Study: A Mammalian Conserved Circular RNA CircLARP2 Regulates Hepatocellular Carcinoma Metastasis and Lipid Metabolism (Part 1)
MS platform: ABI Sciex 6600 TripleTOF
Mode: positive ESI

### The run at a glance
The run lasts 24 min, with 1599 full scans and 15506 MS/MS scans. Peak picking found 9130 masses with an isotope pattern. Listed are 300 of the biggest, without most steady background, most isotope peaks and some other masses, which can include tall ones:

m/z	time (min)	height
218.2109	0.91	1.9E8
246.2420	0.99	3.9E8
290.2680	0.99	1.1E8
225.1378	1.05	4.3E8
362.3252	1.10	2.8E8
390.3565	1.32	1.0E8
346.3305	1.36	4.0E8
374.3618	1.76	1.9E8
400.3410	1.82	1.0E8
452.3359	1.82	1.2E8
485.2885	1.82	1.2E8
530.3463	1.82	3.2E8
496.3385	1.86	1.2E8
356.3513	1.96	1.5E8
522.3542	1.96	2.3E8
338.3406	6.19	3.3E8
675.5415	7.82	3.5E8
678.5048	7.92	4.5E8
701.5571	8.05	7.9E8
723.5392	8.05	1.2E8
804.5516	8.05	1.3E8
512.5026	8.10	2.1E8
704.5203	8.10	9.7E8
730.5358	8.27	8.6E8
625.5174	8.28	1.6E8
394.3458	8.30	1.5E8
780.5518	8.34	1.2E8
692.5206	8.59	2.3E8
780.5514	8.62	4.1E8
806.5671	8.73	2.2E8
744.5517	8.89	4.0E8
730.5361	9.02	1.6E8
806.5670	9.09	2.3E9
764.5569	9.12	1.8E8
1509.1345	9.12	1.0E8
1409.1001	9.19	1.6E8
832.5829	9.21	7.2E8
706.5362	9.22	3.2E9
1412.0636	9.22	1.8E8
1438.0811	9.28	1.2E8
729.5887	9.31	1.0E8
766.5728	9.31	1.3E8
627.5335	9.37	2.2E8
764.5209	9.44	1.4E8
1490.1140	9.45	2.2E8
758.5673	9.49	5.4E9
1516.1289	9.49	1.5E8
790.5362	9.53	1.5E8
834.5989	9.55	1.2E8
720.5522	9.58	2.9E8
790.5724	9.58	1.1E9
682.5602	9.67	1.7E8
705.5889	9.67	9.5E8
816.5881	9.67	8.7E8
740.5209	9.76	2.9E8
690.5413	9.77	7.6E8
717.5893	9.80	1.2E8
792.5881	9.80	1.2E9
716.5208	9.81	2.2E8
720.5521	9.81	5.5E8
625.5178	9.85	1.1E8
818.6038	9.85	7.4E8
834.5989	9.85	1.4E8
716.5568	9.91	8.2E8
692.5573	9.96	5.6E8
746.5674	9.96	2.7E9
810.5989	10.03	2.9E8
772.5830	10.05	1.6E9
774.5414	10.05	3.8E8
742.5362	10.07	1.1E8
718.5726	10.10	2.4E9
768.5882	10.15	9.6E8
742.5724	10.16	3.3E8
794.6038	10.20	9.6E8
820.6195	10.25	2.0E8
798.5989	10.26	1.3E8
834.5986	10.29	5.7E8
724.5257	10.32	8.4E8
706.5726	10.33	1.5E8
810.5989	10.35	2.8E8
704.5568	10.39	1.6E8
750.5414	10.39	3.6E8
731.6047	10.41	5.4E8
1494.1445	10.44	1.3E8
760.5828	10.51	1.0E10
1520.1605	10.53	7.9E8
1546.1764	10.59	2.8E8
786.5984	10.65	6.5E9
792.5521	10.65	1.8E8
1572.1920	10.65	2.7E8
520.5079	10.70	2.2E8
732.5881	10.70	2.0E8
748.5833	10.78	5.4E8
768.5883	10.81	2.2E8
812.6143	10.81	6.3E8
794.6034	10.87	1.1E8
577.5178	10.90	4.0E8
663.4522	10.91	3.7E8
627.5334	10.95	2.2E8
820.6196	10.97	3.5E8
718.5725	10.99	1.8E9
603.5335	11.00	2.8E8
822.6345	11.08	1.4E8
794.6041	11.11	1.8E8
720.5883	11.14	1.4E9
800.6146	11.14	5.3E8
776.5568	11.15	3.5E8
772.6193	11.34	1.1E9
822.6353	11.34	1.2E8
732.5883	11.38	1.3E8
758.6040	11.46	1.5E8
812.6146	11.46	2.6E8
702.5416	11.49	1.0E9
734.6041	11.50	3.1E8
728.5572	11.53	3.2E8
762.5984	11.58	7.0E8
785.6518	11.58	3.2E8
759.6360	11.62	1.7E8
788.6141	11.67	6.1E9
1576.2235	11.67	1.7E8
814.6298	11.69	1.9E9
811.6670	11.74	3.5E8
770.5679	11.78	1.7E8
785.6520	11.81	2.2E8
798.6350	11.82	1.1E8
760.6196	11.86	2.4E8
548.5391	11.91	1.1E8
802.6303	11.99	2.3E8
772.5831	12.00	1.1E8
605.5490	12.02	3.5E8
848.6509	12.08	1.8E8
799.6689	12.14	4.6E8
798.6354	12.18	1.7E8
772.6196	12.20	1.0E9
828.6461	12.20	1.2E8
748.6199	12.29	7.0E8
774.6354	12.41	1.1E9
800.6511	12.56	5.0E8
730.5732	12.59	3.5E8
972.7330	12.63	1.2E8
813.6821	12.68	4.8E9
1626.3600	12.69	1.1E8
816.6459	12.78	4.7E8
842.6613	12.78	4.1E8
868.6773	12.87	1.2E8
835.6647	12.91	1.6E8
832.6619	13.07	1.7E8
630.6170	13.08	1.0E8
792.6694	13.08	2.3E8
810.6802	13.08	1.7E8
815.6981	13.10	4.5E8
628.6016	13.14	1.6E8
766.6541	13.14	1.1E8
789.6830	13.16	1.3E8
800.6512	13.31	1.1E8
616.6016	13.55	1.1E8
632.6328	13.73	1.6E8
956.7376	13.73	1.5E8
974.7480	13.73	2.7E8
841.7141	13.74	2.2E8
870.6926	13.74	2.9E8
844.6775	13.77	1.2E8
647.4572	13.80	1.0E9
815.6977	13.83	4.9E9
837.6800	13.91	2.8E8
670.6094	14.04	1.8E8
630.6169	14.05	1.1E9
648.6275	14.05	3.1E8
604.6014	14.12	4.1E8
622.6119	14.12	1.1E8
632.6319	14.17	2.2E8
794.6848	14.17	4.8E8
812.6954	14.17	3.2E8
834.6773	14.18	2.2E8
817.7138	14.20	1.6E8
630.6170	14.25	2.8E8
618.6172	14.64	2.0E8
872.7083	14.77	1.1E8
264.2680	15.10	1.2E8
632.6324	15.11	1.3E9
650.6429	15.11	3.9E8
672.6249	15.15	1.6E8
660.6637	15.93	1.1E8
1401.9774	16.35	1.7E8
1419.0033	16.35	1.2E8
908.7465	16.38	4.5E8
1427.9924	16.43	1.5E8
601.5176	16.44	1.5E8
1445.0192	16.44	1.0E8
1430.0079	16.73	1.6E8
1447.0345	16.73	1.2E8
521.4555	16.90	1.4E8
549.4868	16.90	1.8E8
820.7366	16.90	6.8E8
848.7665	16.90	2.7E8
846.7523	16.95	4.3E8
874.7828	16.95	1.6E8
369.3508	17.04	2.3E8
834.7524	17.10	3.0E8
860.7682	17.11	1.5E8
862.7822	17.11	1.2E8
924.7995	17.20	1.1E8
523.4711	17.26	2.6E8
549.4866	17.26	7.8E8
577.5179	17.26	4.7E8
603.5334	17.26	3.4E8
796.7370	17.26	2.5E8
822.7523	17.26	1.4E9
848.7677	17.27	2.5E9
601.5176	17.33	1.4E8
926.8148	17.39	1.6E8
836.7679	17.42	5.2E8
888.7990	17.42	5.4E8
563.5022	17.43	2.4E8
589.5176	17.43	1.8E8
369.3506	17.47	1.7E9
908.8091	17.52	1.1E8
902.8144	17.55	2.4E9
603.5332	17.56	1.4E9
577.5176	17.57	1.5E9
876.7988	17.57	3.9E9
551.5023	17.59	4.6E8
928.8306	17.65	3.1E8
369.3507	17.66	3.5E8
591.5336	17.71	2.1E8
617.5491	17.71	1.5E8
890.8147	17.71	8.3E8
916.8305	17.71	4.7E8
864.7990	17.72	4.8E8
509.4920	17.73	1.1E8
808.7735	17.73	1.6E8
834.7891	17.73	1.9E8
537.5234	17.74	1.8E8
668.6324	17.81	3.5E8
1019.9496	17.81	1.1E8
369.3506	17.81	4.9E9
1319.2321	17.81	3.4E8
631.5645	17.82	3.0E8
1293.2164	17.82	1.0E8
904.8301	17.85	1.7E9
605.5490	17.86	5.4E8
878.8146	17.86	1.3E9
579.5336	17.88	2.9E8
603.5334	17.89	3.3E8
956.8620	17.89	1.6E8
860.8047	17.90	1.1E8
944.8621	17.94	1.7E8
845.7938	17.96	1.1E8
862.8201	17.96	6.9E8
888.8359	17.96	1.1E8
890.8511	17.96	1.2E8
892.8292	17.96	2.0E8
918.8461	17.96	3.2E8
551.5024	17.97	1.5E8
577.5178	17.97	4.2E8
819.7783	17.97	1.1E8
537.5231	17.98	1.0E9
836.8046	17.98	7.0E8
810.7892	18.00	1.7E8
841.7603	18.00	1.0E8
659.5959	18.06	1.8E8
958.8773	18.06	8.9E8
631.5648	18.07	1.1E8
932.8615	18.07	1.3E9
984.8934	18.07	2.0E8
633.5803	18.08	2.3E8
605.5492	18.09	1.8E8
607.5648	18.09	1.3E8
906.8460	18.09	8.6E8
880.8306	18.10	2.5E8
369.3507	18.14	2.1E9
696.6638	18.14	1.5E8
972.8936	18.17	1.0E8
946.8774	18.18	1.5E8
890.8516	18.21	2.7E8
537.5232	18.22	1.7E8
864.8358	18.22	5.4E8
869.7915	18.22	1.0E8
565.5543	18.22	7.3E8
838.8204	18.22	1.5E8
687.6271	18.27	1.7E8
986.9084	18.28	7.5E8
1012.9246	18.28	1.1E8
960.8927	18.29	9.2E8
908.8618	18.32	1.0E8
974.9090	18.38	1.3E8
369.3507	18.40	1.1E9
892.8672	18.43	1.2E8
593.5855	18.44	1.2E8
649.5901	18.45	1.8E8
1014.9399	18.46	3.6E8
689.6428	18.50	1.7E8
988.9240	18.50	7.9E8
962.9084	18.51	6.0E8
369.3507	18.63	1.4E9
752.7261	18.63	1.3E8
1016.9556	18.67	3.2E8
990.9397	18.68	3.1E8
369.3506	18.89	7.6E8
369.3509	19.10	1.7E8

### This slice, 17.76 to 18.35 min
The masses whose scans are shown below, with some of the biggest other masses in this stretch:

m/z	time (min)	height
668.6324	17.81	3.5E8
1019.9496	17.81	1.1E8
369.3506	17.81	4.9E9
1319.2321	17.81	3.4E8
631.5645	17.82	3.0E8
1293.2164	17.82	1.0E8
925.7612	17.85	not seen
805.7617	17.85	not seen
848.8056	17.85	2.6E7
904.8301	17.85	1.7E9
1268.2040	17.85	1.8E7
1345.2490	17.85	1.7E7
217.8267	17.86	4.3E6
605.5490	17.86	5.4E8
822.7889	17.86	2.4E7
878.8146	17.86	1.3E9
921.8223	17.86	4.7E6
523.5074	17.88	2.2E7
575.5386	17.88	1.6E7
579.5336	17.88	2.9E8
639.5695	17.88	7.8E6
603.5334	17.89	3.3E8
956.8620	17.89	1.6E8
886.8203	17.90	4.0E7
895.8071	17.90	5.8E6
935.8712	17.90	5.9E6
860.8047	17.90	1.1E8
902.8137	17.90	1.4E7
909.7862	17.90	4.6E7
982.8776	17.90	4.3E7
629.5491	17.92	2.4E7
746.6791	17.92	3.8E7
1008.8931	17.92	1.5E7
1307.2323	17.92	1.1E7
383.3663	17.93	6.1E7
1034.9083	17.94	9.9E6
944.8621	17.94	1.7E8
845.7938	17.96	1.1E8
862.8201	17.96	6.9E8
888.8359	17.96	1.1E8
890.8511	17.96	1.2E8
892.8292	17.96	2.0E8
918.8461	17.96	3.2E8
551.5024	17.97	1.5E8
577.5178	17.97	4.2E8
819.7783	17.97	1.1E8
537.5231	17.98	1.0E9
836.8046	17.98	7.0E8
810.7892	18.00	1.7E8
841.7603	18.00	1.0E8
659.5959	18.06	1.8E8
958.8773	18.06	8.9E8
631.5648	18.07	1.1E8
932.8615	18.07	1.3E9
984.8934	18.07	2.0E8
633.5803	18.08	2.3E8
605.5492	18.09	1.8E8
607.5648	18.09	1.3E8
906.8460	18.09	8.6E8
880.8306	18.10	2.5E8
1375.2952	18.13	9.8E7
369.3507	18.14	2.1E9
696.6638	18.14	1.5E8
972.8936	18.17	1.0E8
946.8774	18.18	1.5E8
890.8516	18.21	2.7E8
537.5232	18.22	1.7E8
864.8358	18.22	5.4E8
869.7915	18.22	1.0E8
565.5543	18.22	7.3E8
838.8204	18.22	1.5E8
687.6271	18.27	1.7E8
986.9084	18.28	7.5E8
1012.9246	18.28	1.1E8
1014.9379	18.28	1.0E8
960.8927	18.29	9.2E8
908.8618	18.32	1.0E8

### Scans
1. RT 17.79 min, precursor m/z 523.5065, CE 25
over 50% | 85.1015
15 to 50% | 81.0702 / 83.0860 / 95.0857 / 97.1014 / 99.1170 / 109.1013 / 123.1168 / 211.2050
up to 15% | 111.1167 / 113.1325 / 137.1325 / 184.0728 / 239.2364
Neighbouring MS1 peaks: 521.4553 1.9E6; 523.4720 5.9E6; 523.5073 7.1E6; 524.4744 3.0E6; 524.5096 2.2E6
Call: Best ion formula, uncertain: C34H67O3+.
Assigned peaks:
- 81.0702 = C6H9+
- 83.0860 = C6H11+
- 85.1015 = C6H13+
- 95.0857 = C7H11+
- 97.1014 = C7H13+
- 99.1170 = C7H15+
- 109.1013 = C8H13+
- 111.1167 = C8H15+
- 113.1325 = C8H17+
- 123.1168 = C9H15+
- 137.1325 = C10H17+
- 211.2050 = C14H27O+
- 239.2364 = C16H31O+

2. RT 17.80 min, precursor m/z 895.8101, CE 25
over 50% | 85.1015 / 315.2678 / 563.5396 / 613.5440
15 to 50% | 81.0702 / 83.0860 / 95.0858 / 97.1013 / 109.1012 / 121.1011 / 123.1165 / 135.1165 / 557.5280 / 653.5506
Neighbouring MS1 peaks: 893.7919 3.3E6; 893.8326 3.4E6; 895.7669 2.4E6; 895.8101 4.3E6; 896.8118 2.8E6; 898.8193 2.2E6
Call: Best ion formula, uncertain: C59H107O5+. This ion alone may not settle the call.
Assigned peaks:
- 81.0702 = C6H9+
- 83.0860 = C6H11+
- 85.1015 = C6H13+
- 95.0858 = C7H11+
- 97.1013 = C7H13+
- 109.1012 = C8H13+
- 121.1011 = C9H13+
- 123.1165 = C9H15+
- 135.1165 = C10H15+
- 315.2678 = C22H35O+
- 557.5280 = C38H69O2+
- 563.5396 = C37H71O3+
- 653.5506 = C43H73O4+

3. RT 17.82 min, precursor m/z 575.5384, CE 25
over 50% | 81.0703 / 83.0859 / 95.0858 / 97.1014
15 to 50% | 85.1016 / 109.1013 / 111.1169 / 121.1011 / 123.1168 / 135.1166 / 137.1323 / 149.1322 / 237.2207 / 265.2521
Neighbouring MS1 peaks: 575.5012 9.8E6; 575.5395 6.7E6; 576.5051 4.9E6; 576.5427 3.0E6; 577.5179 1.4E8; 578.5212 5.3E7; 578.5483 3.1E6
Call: Best ion formula, uncertain: C38H71O3+. The spectrum may be mixed.
Assigned peaks:
- 81.0703 = C6H9+
- 83.0859 = C6H11+
- 85.1016 = C6H13+
- 95.0858 = C7H11+
- 97.1014 = C7H13+
- 109.1013 = C8H13+
- 111.1169 = C8H15+
- 121.1011 = C9H13+
- 123.1168 = C9H15+
- 135.1166 = C10H15+
- 137.1323 = C10H17+
- 149.1322 = C11H17+
- 237.2207 = C16H29O+
- 265.2521 = C18H33O+

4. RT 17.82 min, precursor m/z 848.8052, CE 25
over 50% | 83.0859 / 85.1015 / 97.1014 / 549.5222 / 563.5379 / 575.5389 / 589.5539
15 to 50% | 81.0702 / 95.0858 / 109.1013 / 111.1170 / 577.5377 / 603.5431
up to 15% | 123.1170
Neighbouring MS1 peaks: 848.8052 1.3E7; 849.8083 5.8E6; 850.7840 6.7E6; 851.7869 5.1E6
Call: Best ion formula, uncertain: C54H106NO5+.
Assigned peaks:
- 81.0702 = C6H9+
- 83.0859 = C6H11+
- 85.1015 = C6H13+
- 95.0858 = C7H11+
- 97.1014 = C7H13+
- 109.1013 = C8H13+
- 111.1170 = C8H15+
- 123.1170 = C9H15+
- 575.5389 = C38H71O3+
- 589.5539 = C39H73O3+

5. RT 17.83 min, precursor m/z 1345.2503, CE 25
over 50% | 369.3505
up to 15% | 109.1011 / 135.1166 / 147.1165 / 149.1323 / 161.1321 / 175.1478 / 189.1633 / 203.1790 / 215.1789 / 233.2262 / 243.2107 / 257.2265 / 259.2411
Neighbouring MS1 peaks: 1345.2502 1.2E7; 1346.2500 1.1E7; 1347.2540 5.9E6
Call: By mass alone: 161.1321 C12H17+, 147.1165 C11H15+, 135.1166 C10H15+.

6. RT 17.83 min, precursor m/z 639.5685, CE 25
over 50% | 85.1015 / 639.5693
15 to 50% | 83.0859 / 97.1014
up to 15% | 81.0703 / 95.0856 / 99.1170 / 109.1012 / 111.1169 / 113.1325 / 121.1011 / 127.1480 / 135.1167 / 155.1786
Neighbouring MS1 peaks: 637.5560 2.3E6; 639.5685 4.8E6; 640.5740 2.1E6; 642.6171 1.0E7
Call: Tentative formulas, best first: C43H75O3+, score 0.59. Top candidate: [M+H]+ of C43H74O3. Under C43H75O3+: assigned ions: 127.1480 C9H19+, 121.1011 C9H13+, 113.1325 C8H17+, 111.1169 C8H15+, 109.1012 C8H13+, 99.1170 C7H15+, 97.1014 C7H13+, 95.0856 C7H11+, 85.1015 C6H13+, 83.0859 C6H11+, 81.0703 C6H9+.

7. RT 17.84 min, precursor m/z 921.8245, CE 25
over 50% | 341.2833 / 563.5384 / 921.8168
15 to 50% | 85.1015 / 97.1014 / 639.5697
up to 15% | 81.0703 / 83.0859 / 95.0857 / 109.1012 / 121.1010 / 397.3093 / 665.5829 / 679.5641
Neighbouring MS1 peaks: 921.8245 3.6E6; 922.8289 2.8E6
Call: By mass alone: 121.1010 C9H13+, 109.1012 C8H13+, 97.1014 C7H13+, 95.0857 C7H11+, 85.1015 C6H13+, 83.0859 C6H11+, 81.0703 C6H9+.

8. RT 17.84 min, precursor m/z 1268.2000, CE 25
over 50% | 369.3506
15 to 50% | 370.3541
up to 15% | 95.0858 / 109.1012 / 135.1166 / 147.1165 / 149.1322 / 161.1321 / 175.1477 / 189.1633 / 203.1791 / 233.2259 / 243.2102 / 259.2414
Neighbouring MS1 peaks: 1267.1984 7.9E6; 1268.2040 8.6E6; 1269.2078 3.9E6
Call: By mass alone: 161.1321 C12H17+, 147.1165 C11H15+, 135.1166 C10H15+.

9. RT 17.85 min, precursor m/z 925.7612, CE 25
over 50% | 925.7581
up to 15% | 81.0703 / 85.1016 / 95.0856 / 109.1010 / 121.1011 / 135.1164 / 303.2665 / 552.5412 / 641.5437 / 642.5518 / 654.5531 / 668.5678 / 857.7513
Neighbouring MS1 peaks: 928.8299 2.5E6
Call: The ion is C57H106KO6+. Likely class: Glycerolipids. This ion alone may not settle the call.
Assigned peaks:
- 81.0703 = C6H9+
- 85.1016 = C6H13+
- 95.0856 = C7H11+
- 109.1010 = C8H13+
- 121.1011 = C9H13+
- 135.1164 = C10H15+
- 925.7581 = C57H106KO6+ precursor

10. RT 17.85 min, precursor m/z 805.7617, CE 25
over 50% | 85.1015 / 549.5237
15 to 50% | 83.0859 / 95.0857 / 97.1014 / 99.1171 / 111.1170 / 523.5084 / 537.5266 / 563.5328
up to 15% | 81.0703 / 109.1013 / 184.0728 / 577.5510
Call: Best ion formula, uncertain: C52H101O5+.
Assigned peaks:
- 81.0703 = C6H9+
- 83.0859 = C6H11+
- 85.1015 = C6H13+
- 95.0857 = C7H11+
- 97.1014 = C7H13+
- 99.1171 = C7H15+
- 109.1013 = C8H13+
- 111.1170 = C8H15+
- 523.5084 = C34H67O3+
- 549.5237 = C36H69O3+

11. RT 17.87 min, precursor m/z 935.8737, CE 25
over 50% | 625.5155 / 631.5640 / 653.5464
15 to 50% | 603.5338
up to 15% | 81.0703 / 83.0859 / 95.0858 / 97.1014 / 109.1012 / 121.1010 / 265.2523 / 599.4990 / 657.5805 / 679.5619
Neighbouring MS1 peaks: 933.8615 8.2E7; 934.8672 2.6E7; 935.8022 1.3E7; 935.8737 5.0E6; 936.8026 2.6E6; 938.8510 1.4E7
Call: The ion is C58H115N2O6+. This ion alone may not settle the call.
Assigned peaks:
- 81.0703 = C6H9+
- 83.0859 = C6H11+
- 95.0858 = C7H11+
- 97.1014 = C7H13+
- 109.1012 = C8H13+
- 121.1010 = C9H13+
- 265.2523 = C18H33O+
- 599.4990 = C34H67N2O6+
- 625.5155 = C36H69N2O6+
- 631.5640 = C36H75N2O6+
- 653.5464 = C38H73N2O6+

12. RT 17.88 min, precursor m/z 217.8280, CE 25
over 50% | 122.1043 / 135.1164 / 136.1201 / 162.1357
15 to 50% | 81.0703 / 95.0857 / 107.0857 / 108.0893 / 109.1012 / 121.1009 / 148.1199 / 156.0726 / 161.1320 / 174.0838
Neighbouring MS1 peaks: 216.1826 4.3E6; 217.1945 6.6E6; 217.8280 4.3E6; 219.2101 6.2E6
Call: No annotation.

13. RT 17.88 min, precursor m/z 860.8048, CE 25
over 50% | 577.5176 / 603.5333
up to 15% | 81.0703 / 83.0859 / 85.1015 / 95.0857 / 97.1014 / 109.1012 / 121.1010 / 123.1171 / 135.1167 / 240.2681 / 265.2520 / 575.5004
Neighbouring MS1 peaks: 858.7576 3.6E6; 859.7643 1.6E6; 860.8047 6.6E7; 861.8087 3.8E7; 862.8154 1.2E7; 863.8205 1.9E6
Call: Likely formula C55H102O5 ([M+NH4]+, ion C55H106NO5+). Likely class: Glycerolipids.
Assigned peaks:
- 81.0703 = C6H9+
- 83.0859 = C6H11+
- 85.1015 = C6H13+
- 95.0857 = C7H11+
- 97.1014 = C7H13+
- 109.1012 = C8H13+
- 121.1010 = C9H13+
- 135.1167 = C10H15+
- 240.2681 = C16H34N+
- 265.2520 = C18H33O+
- 577.5176 = C37H69O4+
- 603.5333 = C39H71O4+

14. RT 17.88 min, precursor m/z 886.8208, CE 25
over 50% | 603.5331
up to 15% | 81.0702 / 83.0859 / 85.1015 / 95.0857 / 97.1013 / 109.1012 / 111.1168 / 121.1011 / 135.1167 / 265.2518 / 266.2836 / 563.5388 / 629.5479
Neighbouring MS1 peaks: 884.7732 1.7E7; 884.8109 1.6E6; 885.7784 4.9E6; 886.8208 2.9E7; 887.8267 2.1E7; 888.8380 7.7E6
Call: Best ion formula, uncertain: C57H108NO5+.
Assigned peaks:
- 81.0702 = C6H9+
- 83.0859 = C6H11+
- 85.1015 = C6H13+
- 95.0857 = C7H11+
- 97.1013 = C7H13+
- 109.1012 = C8H13+
- 121.1011 = C9H13+
- 135.1167 = C10H15+
- 265.2518 = C18H33O+
- 266.2836 = C18H36N+
- 563.5388 = C37H71O3+
- 603.5331 = C39H71O4+

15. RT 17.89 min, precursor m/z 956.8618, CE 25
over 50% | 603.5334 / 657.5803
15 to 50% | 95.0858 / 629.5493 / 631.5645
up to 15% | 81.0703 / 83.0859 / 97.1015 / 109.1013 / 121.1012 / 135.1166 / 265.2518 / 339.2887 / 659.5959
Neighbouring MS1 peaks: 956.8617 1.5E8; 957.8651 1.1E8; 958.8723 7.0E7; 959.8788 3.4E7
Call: triacylglycerol; TG 58:4; C61H110O6; [M+NH4]+. Sum composition; the individual chains are not resolved.
Assigned peaks:
- 81.0703 = C6H9+
- 83.0859 = C6H11+
- 95.0858 = C7H11+
- 97.1015 = C7H13+
- 109.1013 = C8H13+
- 121.1012 = C9H13+
- 135.1166 = C10H15+
- 265.2518 = C18H33O+
- 339.2887 = C21H39O3+
- 603.5334 = C39H71O4+
- 629.5493 = C41H73O4+
- 631.5645 = C41H75O4+
- 657.5803 = C43H77O4+
- 659.5959 = C43H79O4+

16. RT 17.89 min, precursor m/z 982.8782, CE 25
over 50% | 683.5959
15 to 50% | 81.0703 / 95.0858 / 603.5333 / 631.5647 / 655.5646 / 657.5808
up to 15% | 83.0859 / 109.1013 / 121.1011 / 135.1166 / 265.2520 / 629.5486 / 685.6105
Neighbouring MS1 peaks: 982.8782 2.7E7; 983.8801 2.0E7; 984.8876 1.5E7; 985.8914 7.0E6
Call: [M+NH4]+ of TG 60:5, C63H112O6 (rule-based lipid annotation).
Assigned peaks:
- 81.0703 = C6H9+
- 83.0859 = C6H11+
- 95.0858 = C7H11+
- 109.1013 = C8H13+
- 121.1011 = C9H13+
- 135.1166 = C10H15+
- 265.2520 = C18H33O+
- 603.5333 = C39H71O4+
- 631.5647 = C41H75O4+
- 655.5646 = C43H75O4+
- 657.5808 = C43H77O4+
- 683.5959 = C45H79O4+

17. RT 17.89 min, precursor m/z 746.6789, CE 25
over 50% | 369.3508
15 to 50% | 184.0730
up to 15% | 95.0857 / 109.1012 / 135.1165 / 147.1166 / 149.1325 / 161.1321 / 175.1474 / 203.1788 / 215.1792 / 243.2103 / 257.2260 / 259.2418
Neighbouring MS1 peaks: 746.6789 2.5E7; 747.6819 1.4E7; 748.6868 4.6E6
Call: CE 24:4, C51H84O2, [M+NH4]+; cholesteryl ester by its class-specific fragments. Double-bond position and branching are not determined.
Assigned peaks:
- 95.0857 = C7H11+
- 109.1012 = C8H13+
- 135.1165 = C10H15+
- 147.1166 = C11H15+
- 149.1325 = C11H17+
- 161.1321 = C12H17+
- 175.1474 = C13H19+
- 203.1788 = C15H23+
- 215.1792 = C16H23+
- 243.2103 = C18H27+
- 257.2260 = C19H29+
- 259.2418 = C19H31+
- 369.3508 = C27H45+

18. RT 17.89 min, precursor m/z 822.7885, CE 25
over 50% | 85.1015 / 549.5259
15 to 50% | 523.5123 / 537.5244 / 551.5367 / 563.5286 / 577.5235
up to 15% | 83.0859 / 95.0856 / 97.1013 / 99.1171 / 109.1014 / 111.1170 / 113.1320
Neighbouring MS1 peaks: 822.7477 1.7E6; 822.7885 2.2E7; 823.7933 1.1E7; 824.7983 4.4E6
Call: The ion is C52H104NO5+. Likely class: Glycerolipids.
Assigned peaks:
- 83.0859 = C6H11+
- 85.1015 = C6H13+
- 95.0856 = C7H11+
- 97.1013 = C7H13+
- 99.1171 = C7H15+
- 109.1014 = C8H13+
- 111.1170 = C8H15+
- 113.1320 = C8H17+
- 537.5244 = C35H69O3+
- 549.5259 = C36H69O3+

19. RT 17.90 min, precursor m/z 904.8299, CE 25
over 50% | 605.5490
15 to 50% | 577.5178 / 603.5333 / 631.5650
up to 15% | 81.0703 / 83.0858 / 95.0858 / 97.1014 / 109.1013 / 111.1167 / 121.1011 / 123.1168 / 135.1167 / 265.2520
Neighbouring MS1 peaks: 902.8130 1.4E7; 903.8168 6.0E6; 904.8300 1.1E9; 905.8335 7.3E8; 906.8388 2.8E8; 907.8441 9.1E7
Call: Level 3: TG 54:2 | C57H106O6 | [M+NH4]+.
Assigned peaks:
- 81.0703 = C6H9+
- 83.0858 = C6H11+
- 95.0858 = C7H11+
- 97.1014 = C7H13+
- 109.1013 = C8H13+
- 111.1167 = C8H15+
- 121.1011 = C9H13+
- 123.1168 = C9H15+
- 135.1167 = C10H15+
- 265.2520 = C18H33O+
- 577.5178 = C37H69O4+
- 603.5333 = C39H71O4+
- 605.5490 = C39H73O4+
- 631.5650 = C41H75O4+

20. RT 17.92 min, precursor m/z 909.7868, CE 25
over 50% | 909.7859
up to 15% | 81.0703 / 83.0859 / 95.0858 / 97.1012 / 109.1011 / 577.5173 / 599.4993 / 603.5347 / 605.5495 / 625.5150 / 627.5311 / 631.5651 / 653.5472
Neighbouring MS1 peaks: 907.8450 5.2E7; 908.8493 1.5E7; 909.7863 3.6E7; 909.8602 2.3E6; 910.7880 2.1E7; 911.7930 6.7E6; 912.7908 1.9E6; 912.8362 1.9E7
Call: Likely formula C57H106O6 ([M+Na]+, ion C57H106NaO6+). Likely class: Glycerolipids.
Assigned peaks:
- 81.0703 = C6H9+
- 83.0859 = C6H11+
- 95.0858 = C7H11+
- 97.1012 = C7H13+
- 109.1011 = C8H13+
- 577.5173 = C35H70NaO4+
- 627.5311 = C39H72NaO4+
- 653.5472 = C41H74NaO4+
- 909.7859 = C57H106NaO6+ precursor

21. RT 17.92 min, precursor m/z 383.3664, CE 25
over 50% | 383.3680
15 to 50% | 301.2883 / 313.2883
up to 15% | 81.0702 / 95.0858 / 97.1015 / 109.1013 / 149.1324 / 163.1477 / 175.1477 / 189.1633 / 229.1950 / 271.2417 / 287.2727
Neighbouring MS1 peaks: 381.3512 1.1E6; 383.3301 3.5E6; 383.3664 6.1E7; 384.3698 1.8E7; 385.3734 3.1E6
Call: The ion is C28H47+. Likely class: Steroids and steroid derivatives.
Assigned peaks:
- 81.0702 = C6H9+
- 95.0858 = C7H11+
- 97.1015 = C7H13+
- 109.1013 = C8H13+
- 149.1324 = C11H17+
- 163.1477 = C12H19+
- 175.1477 = C13H19+
- 189.1633 = C14H21+
- 229.1950 = C17H25+
- 271.2417 = C20H31+
- 287.2727 = C21H35+
- 301.2883 = C22H37+
- 313.2883 = C23H37+
- 383.3680 = C28H47+ precursor

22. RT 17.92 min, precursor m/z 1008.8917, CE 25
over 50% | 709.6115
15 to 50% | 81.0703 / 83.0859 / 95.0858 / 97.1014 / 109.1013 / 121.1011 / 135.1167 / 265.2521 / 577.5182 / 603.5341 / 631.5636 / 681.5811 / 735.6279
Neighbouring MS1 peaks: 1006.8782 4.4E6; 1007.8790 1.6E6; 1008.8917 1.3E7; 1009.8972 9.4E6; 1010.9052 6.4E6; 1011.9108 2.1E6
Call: [M+NH4]+ of TG 62:6, C65H114O6 (rule-based lipid annotation). Sum composition; the individual chains are not resolved.
Assigned peaks:
- 81.0703 = C6H9+
- 83.0859 = C6H11+
- 95.0858 = C7H11+
- 97.1014 = C7H13+
- 109.1013 = C8H13+
- 121.1011 = C9H13+
- 135.1167 = C10H15+
- 265.2521 = C18H33O+
- 577.5182 = C37H69O4+
- 603.5341 = C39H71O4+
- 681.5811 = C45H77O4+
- 709.6115 = C47H81O4+
- 735.6279 = C49H83O4+

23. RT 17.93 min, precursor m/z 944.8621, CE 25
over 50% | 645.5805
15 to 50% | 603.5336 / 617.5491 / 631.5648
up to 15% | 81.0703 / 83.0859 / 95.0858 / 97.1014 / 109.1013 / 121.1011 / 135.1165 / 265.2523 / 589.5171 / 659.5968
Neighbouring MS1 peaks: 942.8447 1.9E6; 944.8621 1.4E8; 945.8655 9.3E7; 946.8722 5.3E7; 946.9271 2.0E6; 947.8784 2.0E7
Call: Lipid: TG 57:3 (C60H110O6, [M+NH4]+).
Assigned peaks:
- 81.0703 = C6H9+
- 83.0859 = C6H11+
- 95.0858 = C7H11+
- 97.1014 = C7H13+
- 109.1013 = C8H13+
- 121.1011 = C9H13+
- 135.1165 = C10H15+
- 265.2523 = C18H33O+
- 603.5336 = C39H71O4+
- 617.5491 = C40H73O4+
- 631.5648 = C41H75O4+
- 645.5805 = C42H77O4+
- 659.5968 = C43H79O4+

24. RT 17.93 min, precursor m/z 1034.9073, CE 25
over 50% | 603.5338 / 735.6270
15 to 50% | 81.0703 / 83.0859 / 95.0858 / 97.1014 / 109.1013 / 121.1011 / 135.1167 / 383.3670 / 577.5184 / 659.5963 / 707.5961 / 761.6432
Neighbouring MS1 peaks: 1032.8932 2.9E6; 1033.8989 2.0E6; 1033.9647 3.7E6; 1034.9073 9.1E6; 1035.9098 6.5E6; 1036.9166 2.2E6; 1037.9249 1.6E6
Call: Likely formula C67H116O6 ([M+NH4]+, ion C67H120NO6+). Likely class: Glycerolipids.
Assigned peaks:
- 81.0703 = C6H9+
- 83.0859 = C6H11+
- 95.0858 = C7H11+
- 97.1014 = C7H13+
- 109.1013 = C8H13+
- 121.1011 = C9H13+
- 135.1167 = C10H15+
- 383.3670 = C28H47+
- 577.5184 = C37H69O4+
- 603.5338 = C39H71O4+
- 659.5963 = C43H79O4+
- 707.5961 = C47H79O4+
- 735.6270 = C49H83O4+
- 761.6432 = C51H85O4+

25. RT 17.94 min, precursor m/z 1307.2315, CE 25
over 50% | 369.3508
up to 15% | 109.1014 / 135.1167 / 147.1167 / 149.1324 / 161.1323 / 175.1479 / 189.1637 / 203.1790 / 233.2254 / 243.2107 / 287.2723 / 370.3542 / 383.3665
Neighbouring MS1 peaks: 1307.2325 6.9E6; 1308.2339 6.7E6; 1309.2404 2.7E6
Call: By mass alone: 161.1323 C12H17+, 147.1167 C11H15+, 135.1167 C10H15+.

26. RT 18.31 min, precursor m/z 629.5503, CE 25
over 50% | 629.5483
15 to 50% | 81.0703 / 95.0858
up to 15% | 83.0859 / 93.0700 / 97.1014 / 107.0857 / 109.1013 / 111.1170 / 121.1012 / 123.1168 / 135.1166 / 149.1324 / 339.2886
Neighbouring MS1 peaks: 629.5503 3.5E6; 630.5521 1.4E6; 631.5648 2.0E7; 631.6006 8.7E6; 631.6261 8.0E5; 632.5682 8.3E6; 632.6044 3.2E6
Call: Best ion formula, uncertain: C41H73O4+.
Assigned peaks:
- 81.0703 = C6H9+
- 83.0859 = C6H11+
- 93.0700 = C7H9+
- 95.0858 = C7H11+
- 97.1014 = C7H13+
- 107.0857 = C8H11+
- 109.1013 = C8H13+
- 111.1170 = C8H15+
- 121.1012 = C9H13+
- 123.1168 = C9H15+
- 135.1166 = C10H15+
- 149.1324 = C11H17+
- 339.2886 = C21H39O3+
- 629.5483 = C41H73O4+ precursor

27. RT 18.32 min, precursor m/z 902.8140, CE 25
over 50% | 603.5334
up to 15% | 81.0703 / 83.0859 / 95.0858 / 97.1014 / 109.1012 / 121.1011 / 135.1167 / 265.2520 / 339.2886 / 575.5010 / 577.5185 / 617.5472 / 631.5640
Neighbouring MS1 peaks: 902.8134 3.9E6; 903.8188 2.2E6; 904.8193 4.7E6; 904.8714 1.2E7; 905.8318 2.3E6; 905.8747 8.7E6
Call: triacylglycerol; TG 54:3; C57H104O6; [M+NH4]+.
Assigned peaks:
- 81.0703 = C6H9+
- 83.0859 = C6H11+
- 95.0858 = C7H11+
- 97.1014 = C7H13+
- 109.1012 = C8H13+
- 121.1011 = C9H13+
- 135.1167 = C10H15+
- 265.2520 = C18H33O+
- 603.5334 = C39H71O4+

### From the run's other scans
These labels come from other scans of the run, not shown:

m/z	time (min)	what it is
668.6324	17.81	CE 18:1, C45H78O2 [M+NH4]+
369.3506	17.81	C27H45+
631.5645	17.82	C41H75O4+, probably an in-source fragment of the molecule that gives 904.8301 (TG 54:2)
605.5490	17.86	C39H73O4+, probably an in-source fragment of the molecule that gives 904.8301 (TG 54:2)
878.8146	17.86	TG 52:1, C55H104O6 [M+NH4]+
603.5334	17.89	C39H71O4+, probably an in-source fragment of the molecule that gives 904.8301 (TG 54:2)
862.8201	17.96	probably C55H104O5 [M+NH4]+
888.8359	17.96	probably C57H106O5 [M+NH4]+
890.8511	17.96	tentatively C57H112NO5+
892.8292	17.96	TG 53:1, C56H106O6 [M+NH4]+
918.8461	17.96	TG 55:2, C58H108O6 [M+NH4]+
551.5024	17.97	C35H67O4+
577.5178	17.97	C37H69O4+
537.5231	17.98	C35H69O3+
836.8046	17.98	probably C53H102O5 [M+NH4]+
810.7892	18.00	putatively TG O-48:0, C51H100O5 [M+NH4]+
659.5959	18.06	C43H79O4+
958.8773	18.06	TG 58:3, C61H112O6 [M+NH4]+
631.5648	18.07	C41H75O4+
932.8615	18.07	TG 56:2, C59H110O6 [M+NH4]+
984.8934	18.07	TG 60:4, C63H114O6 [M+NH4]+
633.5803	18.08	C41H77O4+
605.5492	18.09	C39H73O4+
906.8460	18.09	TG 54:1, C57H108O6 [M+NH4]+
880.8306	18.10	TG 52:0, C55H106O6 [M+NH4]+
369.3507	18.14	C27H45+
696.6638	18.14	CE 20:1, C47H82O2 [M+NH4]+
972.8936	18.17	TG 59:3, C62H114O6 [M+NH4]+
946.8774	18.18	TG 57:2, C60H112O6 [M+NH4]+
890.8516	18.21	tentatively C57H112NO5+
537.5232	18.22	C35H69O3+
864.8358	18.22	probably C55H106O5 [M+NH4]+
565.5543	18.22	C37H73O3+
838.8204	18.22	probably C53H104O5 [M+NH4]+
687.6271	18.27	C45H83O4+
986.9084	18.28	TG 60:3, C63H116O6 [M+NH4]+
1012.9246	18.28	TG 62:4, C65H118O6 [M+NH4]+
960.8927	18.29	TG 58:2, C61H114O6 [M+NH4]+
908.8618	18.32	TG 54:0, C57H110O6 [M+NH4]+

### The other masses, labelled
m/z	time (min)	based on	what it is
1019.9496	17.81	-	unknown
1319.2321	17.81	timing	probably [2M+NH4]+ of the molecule that gives 668.6324 (CE 18:1)
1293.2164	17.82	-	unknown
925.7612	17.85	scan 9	probably C57H106KO6+ (not in the survey scan, so doubtful)
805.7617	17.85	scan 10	tentatively C52H101O5+ (not in the survey scan, so doubtful)
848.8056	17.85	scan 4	tentatively C54H106NO5+
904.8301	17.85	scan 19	TG 54:2, C57H106O6 [M+NH4]+
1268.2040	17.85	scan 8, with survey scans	probably an isotope peak of 1267.2008
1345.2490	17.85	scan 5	unknown
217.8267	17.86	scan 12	unknown
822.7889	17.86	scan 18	C52H104NO5+
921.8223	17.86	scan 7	unknown
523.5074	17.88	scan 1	tentatively C34H67O3+
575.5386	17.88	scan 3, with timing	C38H71O3+, probably an in-source fragment of the molecule that gives 848.8056 (tentatively C54H106NO5+)
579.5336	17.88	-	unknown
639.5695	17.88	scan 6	unknown
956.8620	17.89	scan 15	TG 58:4, C61H110O6 [M+NH4]+
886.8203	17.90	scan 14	tentatively C57H108NO5+
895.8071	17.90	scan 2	tentatively C59H107O5+
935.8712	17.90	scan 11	probably C58H115N2O6+
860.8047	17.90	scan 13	probably C55H102O5 [M+NH4]+
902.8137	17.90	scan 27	TG 54:3, C57H104O6 [M+NH4]+
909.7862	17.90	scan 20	probably C57H106O6 [M+Na]+
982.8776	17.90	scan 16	TG 60:5, C63H112O6 [M+NH4]+
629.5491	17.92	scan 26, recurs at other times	tentatively C41H73O4+ (perhaps background, or a peak's tail)
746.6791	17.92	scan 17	CE 24:4, C51H84O2 [M+NH4]+
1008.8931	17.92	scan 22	TG 62:6, C65H114O6 [M+NH4]+
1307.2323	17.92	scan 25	unknown
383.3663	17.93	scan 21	C28H47+
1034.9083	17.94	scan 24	probably C67H116O6 [M+NH4]+
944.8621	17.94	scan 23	TG 57:3, C60H110O6 [M+NH4]+
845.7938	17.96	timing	probably [M+H]+ of the molecule that gives 862.8201 (C55H104O5)
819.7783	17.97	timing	probably [M+H]+ of the molecule that gives 836.8046 (C53H102O5)
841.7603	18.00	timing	probably [M+Na]+ of the molecule that gives 836.8046 (C53H102O5)
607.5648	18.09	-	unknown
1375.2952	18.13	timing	probably [2M+NH4]+ of the molecule that gives 696.6638 (CE 20:1)
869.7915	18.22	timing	probably [M+Na]+ of the molecule that gives 864.8358 (C55H106O5)
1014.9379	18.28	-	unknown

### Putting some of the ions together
- At 17.81 min, 2 masses probably come from one molecule, CE 18:1 (C45H78O2): 668.6324 [M+NH4]+ and 1319.2321 [2M+NH4]+.
- At 17.85 min, 4 masses probably come from one molecule, TG 54:2 (C57H106O6): 904.8301 [M+NH4]+, 603.5334 fragment, 605.5490 fragment and 631.5645 fragment.
- At 17.96 min, 2 masses probably come from one molecule, C55H104O5: 862.8201 [M+NH4]+ and 845.7938 [M+H]+.
- At 17.98 min, 3 masses probably come from one molecule, C53H102O5: 836.8046 [M+NH4]+, 819.7783 [M+H]+ and 841.7603 [M+Na]+.
- At 18.14 min, 2 masses probably come from one molecule, CE 20:1 (C47H82O2): 696.6638 [M+NH4]+ and 1375.2952 [2M+NH4]+.
- At 18.22 min, 2 masses probably come from one molecule, C55H106O5: 864.8358 [M+NH4]+ and 869.7915 [M+Na]+.